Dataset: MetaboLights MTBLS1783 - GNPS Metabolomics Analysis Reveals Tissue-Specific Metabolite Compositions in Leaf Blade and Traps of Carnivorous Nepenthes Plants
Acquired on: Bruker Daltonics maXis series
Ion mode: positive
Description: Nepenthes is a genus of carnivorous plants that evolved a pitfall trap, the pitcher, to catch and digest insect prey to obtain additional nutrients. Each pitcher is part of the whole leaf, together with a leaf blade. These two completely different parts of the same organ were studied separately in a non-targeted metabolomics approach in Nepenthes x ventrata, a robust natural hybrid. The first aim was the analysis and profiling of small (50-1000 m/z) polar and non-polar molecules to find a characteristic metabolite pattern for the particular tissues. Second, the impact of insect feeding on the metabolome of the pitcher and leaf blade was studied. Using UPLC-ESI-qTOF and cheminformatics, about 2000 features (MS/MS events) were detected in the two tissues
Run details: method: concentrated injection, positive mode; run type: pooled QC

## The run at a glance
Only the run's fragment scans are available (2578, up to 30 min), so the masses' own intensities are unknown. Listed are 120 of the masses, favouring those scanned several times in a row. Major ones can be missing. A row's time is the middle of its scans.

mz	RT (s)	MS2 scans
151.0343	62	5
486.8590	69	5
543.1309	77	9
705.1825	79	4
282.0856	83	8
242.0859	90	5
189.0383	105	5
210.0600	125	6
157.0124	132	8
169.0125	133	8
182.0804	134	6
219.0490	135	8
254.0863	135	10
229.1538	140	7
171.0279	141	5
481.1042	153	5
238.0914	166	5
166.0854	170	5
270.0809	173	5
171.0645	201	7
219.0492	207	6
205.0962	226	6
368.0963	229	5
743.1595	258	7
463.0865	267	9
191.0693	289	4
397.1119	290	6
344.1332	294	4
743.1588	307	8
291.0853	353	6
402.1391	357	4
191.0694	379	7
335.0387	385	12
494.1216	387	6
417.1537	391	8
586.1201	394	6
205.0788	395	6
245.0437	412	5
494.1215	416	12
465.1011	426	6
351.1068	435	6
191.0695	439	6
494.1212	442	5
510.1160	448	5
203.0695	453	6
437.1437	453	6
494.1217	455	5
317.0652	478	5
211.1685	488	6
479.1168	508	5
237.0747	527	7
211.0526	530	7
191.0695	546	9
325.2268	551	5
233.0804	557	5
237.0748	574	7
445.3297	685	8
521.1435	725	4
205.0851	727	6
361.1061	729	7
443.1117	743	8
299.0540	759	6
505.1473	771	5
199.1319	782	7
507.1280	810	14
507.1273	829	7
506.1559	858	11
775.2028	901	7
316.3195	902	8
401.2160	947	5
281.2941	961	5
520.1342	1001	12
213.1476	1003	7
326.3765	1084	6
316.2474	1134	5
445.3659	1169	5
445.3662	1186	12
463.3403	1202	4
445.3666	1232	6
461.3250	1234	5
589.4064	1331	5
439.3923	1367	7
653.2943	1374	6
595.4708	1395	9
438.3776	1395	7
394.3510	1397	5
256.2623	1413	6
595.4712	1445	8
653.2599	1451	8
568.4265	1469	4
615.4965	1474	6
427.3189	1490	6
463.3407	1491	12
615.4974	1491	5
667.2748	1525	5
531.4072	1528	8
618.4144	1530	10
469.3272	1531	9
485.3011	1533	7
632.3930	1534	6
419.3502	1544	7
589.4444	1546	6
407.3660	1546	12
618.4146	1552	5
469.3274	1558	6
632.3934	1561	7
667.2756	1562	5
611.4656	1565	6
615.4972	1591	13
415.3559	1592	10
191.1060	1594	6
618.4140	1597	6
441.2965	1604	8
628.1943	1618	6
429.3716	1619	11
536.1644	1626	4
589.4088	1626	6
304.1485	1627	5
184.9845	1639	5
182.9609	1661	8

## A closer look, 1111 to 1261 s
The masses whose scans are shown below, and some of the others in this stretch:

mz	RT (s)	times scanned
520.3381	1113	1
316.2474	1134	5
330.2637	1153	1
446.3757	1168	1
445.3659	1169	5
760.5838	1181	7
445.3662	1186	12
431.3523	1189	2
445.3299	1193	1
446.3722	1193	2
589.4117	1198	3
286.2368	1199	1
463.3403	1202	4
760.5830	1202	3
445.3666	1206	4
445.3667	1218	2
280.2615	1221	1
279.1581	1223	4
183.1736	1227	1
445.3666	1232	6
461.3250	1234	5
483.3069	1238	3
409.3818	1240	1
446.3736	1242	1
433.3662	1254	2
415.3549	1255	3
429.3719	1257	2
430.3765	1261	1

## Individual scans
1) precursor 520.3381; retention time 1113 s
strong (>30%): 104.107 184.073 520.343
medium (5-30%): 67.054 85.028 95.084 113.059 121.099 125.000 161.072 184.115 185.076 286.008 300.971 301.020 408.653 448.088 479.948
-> Level 3: LPC 18:2 | C26H50NO7P | [M+H]+.
Annotated peaks:
- 520.343: precursor
- 184.073: C5H15NO4P+
- 125.000: C2H6O4P+
- 113.059: C6H9O2+
- 104.107: C5H14NO+
- 85.028: C4H5O2+
- 67.054: C5H7+

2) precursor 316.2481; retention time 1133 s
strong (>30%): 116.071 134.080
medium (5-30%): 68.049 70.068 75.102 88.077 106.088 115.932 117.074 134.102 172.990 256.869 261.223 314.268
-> Ion formula probably C17H34NO4+. This scan alone may not settle the call.
Annotated peaks:
- 134.080: C5H12NO3+
- 116.071: C5H10NO2+
- 68.049: C4H6N+

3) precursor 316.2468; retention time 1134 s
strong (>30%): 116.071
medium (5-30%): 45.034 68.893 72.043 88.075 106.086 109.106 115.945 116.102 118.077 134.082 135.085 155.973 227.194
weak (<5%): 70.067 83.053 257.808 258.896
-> The ion is C17H34NO4+. This scan alone may not settle the call.
Annotated peaks:
- 116.071: C5H10NO2+
- 106.086: C4H12NO2+
- 88.075: C4H10NO+
- 45.034: C2H5O+

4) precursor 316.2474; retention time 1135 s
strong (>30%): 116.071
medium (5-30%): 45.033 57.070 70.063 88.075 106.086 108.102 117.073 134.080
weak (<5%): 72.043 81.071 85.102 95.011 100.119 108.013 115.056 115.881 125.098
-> The ion is C17H34NO4+. This scan alone may not settle the call.
Annotated peaks:
- 134.080: C5H12NO3+
- 116.071: C5H10NO2+
- 106.086: C4H12NO2+
- 88.075: C4H10NO+
- 57.070: C4H9+
- 45.033: C2H5O+

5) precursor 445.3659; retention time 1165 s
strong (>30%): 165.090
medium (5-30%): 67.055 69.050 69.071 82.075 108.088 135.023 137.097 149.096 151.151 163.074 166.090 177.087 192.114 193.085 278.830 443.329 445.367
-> Ion C29H49O3+, likely [M+H]+ of C29H48O3; structure open. Likely class: Prenol lipids.
Annotated peaks:
- 445.367: precursor
- 193.085: C11H13O3+
- 165.090: C10H13O2+
- 149.096: C10H13O+
- 137.097: C9H13O+
- 69.071: C5H9+
- 67.055: C5H7+

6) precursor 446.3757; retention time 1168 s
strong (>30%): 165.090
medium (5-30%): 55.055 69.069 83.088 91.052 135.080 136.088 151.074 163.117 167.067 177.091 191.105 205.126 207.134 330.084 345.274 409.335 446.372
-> Small ions: 135.080 C9H11O+. No confident formula. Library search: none.

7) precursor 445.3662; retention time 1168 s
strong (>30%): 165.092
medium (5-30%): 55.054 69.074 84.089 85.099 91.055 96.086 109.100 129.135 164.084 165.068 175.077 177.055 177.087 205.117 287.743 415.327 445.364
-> Ion C29H49O3+, likely [M+H]+ of C29H48O3; structure open.

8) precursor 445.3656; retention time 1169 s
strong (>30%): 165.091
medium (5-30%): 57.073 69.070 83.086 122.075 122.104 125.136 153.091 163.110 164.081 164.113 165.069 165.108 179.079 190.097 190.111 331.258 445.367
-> Ion C29H49O3+, likely [M+H]+ of C29H48O3; structure open.
Annotated peaks:
- 445.367: precursor
- 165.091: C10H13O2+
- 165.069: C13H9+
- 153.091: C9H13O2+
- 83.086: C6H11+
- 69.070: C5H9+

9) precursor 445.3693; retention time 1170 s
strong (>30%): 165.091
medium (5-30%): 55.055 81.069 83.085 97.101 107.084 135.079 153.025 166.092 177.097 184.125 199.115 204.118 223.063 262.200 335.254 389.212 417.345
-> Small ions: 165.091 C10H13O2+, 97.101 C7H13+, 83.085 C6H11+. No confident formula. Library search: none.

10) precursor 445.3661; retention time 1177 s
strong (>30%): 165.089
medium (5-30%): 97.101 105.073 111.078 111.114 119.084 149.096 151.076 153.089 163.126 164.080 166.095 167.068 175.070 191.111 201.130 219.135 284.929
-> The ion is C29H49O3+. Much of the strong signal is not assigned to this ion.

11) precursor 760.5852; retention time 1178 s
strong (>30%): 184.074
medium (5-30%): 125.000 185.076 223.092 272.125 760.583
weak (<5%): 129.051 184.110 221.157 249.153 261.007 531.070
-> phosphatidylcholine; PC 34:1; C42H82NO8P; [M+H]+.
Annotated peaks:
- 760.583: precursor
- 272.125: C9H23NO6P+
- 125.000: C2H6O4P+

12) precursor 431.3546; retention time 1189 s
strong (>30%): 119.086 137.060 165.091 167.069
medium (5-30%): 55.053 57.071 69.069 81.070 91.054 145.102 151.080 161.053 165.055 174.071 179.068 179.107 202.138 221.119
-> Small ions: 137.060 C8H9O2+, 119.086 C9H11+, 91.054 C7H7+, 81.070 C6H9+, 69.069 C5H9+. Commonly read as 91.054 (benzyl or tropylium), though other structures fit. No confident formula. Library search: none.

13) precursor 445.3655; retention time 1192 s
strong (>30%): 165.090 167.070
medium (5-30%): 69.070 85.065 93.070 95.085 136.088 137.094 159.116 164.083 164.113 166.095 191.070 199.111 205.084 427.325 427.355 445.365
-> The ion is C29H49O3+.
Annotated peaks:
- 445.365: precursor
- 427.355: C29H47O2+ (loss of H2O)
- 199.111: C14H15O+
- 191.070: C11H11O3+
- 167.070: C9H11O3+
- 165.090: C10H13O2+
- 159.116: C12H15+
- 95.085: C7H11+
- 93.070: C7H9+
- 85.065: C5H9O+
- 69.070: C5H9+
Possible structures for C29H48O3 [M+H]+ (probability):
- CC(=CC(=O)c1c(C)c(O)c(C)c(C)c1O)CCCC(C)CCCC(C)CCCC(C)C (0.07)
- Cc1c(C)c2c(c(C)c1O)CC(=O)C(C)(CCCC(C)CCCC(C)CCCC(C)C)O2 (0.05)
- Cc1c(C)c2c(c(C=O)c1O)CCC(C)(CCCC(C)CCCC(C)CCCC(C)C)O2 (0.04)
- CC(=CCC1=C(C)C(=O)C2(C)OC2(C)C1=O)CCCC(C)CCCC(C)CCCC(C)C (0.04)
- something else (0.80)

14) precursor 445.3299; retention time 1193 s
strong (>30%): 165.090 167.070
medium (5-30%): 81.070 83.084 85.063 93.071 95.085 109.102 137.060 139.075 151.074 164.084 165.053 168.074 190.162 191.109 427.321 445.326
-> The ion is C28H45O4+.
Annotated peaks:
- 445.326: precursor
- 427.321: C28H43O3+ (loss of H2O)
- 167.070: C9H11O3+
- 165.090: C10H13O2+
- 151.074: C9H11O2+
- 139.075: C8H11O2+
- 109.102: C8H13+
- 95.085: C7H11+
- 81.070: C6H9+

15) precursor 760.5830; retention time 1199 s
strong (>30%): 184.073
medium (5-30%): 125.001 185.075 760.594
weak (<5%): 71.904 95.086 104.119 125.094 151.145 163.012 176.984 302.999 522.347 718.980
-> [M+H]+ of PC 34:1, C42H82NO8P (rule-based lipid annotation). Sum composition; the individual chains are not resolved.
Annotated peaks:
- 184.073: C5H15NO4P+

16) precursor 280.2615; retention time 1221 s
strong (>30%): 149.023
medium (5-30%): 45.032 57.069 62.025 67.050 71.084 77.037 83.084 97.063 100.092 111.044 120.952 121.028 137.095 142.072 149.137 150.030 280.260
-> Ion formula probably C18H34NO+. This scan alone may not settle the call. Much of the strong signal is not assigned to this ion.

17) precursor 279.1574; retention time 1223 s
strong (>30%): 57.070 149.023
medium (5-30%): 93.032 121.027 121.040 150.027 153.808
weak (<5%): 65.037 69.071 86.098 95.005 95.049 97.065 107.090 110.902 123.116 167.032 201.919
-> Ion C16H23O4+, likely [M+H]+ of C16H22O4; structure open. This scan alone may not settle the call.
Annotated peaks:
- 149.023: C8H5O3+
- 57.070: C4H9+
Possible structures for C16H22O4 [M+H]+ (probability):
- Butyl isobutyl phthalate, CCCCOC(=O)c1ccccc1C(=O)OCC(C)C (0.07)
- Octyl hydrogen phthalate, CCCCCCCCOC(=O)c1ccccc1C(=O)O (0.05)
- Diisobutyl phthalate, CC(C)COC(=O)c1ccccc1C(=O)OCC(C)C (0.04)
- Dibutyl phthalate, CCCCOC(=O)c1ccccc1C(=O)OCCCC (0.04)
- something else (0.80)

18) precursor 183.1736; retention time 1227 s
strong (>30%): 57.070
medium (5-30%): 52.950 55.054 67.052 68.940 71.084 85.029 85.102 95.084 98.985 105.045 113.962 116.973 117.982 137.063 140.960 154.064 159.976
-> The ion is C12H23O+.
Annotated peaks:
- 85.102: C6H13+ (loss of C6H10O)
- 57.070: C4H9+
- 55.054: C4H7+

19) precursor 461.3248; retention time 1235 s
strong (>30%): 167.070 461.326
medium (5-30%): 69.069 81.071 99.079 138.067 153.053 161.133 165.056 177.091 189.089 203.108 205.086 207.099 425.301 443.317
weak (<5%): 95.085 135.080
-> The ion is C28H45O5+.
Annotated peaks:
- 461.326: precursor
- 205.086: C12H13O3+
- 177.091: C11H13O2+
- 167.070: C9H11O3+
- 153.053: C8H9O3+
- 135.080: C9H11O+
- 99.079: C6H11O+
- 95.085: C7H11+
- 69.069: C5H9+

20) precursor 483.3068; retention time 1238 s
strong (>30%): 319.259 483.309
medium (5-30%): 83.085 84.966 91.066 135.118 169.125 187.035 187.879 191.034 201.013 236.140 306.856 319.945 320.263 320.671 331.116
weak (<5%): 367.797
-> The ion is C28H44NaO5+. Another ion of the same compound would help confirm this.
Annotated peaks:
- 483.309: precursor
- 319.259: C19H36NaO2+
- 191.034: C10H7O4+
- 187.035: C9H8NaO3+
- 83.085: C6H11+

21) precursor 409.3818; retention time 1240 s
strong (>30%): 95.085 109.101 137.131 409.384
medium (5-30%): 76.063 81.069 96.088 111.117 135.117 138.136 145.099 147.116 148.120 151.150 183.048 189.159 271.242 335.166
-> The ion is C30H49+.
Annotated peaks:
- 409.384: precursor
- 271.242: C20H31+
- 147.116: C11H15+
- 137.131: C10H17+
- 135.117: C10H15+
- 111.117: C8H15+
- 109.101: C8H13+
- 95.085: C7H11+
- 81.069: C6H9+

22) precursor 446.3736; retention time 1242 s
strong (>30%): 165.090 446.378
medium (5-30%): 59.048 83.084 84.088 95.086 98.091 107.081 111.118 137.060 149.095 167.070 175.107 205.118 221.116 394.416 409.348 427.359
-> Small ions: 167.070 C9H11O3+, 95.086 C7H11+. No confident formula. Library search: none.

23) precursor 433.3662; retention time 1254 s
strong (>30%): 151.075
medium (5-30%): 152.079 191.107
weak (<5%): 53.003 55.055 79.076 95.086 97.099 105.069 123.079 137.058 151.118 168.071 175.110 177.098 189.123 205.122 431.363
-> Ion formula probably C28H49O3+. This scan alone may not settle the call.
Annotated peaks:
- 191.107: C12H15O2+
- 151.075: C9H11O2+
- 95.086: C7H11+
Possible structures for C28H48O3 [M+H]+ (probability):
- 13'-Hydroxy-gamma-tocopherol, Cc1c(O)cc2c(c1C)OC(C)(CCCC(C)CCCC(C)CCCC(C)CO)CC2 (0.13)
- something else (0.87)

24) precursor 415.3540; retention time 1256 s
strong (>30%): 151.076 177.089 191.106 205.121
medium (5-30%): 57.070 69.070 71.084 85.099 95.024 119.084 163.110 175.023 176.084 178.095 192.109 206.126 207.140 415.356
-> Ion formula probably C28H47O2+. This scan alone may not settle the call.
Annotated peaks:
- 415.356: precursor
- 205.121: C13H17O2+
- 191.106: C12H15O2+
- 176.084: C11H12O2+•
- 151.076: C9H11O2+
- 69.070: C5H9+
- 57.070: C4H9+
Possible structures for C28H46O2 [M+H]+ (probability):
- dehydro-gamma-tocopherol, Cc1c(O)cc2c(c1C)OC(C)(CCCC(C)CCCC(C)CCCC(C)C)C=C2 (0.15)
- CC(=CCC1=CC(=O)C(C)=C(C)C1=O)CCCC(C)CCCC(C)CCCC(C)C (0.04)
- CC(C)=CCCC(C)CCCC(C)CCCC1(C)CCc2cc(O)c(C)c(C)c2O1 (0.04)
- something else (0.77)

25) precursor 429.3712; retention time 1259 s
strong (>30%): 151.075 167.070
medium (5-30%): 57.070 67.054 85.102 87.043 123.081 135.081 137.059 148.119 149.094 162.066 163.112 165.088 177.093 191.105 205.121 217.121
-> Ion formula probably C29H49O2+.
Annotated peaks:
- 217.121: C14H17O2+
- 205.121: C13H17O2+
- 191.105: C12H15O2+
- 163.112: C11H15O+
- 162.066: C10H10O2+•
- 151.075: C9H11O2+
- 137.059: C8H9O2+
- 135.081: C9H11O+
- 123.081: C8H11O+
- 87.043: C4H7O2+
- 85.102: C6H13+
- 67.054: C5H7+
- 57.070: C4H9+

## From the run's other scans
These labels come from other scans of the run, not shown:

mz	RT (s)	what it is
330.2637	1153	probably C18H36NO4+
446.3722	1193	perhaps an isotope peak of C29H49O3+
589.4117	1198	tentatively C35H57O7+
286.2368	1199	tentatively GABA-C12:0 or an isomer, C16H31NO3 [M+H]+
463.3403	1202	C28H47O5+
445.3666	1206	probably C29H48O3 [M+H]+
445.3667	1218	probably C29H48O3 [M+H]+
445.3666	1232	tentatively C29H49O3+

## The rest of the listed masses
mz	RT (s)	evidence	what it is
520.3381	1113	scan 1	LPC 18:2, C26H50NO7P [M+H]+
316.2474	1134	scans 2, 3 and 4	tentatively C17H34NO4+
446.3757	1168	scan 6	not assigned
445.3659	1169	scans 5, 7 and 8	probably C29H48O3 [M+H]+
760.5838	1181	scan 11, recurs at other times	PC 34:1, C42H82NO8P [M+H]+ (perhaps background, or a peak's tail)
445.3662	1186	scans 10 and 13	probably C29H49O3+ (the spectrum may be mixed)
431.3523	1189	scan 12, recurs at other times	not assigned (perhaps background, or a peak's tail)
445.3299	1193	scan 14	C28H45O4+
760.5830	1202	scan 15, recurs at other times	PC 34:1, C42H82NO8P [M+H]+ (perhaps background, or a peak's tail)
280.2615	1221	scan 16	tentatively C18H34NO+ (the spectrum may be mixed)
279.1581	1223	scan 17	probably C16H22O4 [M+H]+
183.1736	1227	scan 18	C12H23O+
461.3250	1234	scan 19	C28H45O5+
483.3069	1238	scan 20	probably C28H44NaO5+
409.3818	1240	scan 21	C30H49+
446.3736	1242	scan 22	not assigned
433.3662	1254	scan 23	tentatively C28H49O3+
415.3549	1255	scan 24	tentatively C28H47O2+
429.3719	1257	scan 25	tentatively C29H49O2+
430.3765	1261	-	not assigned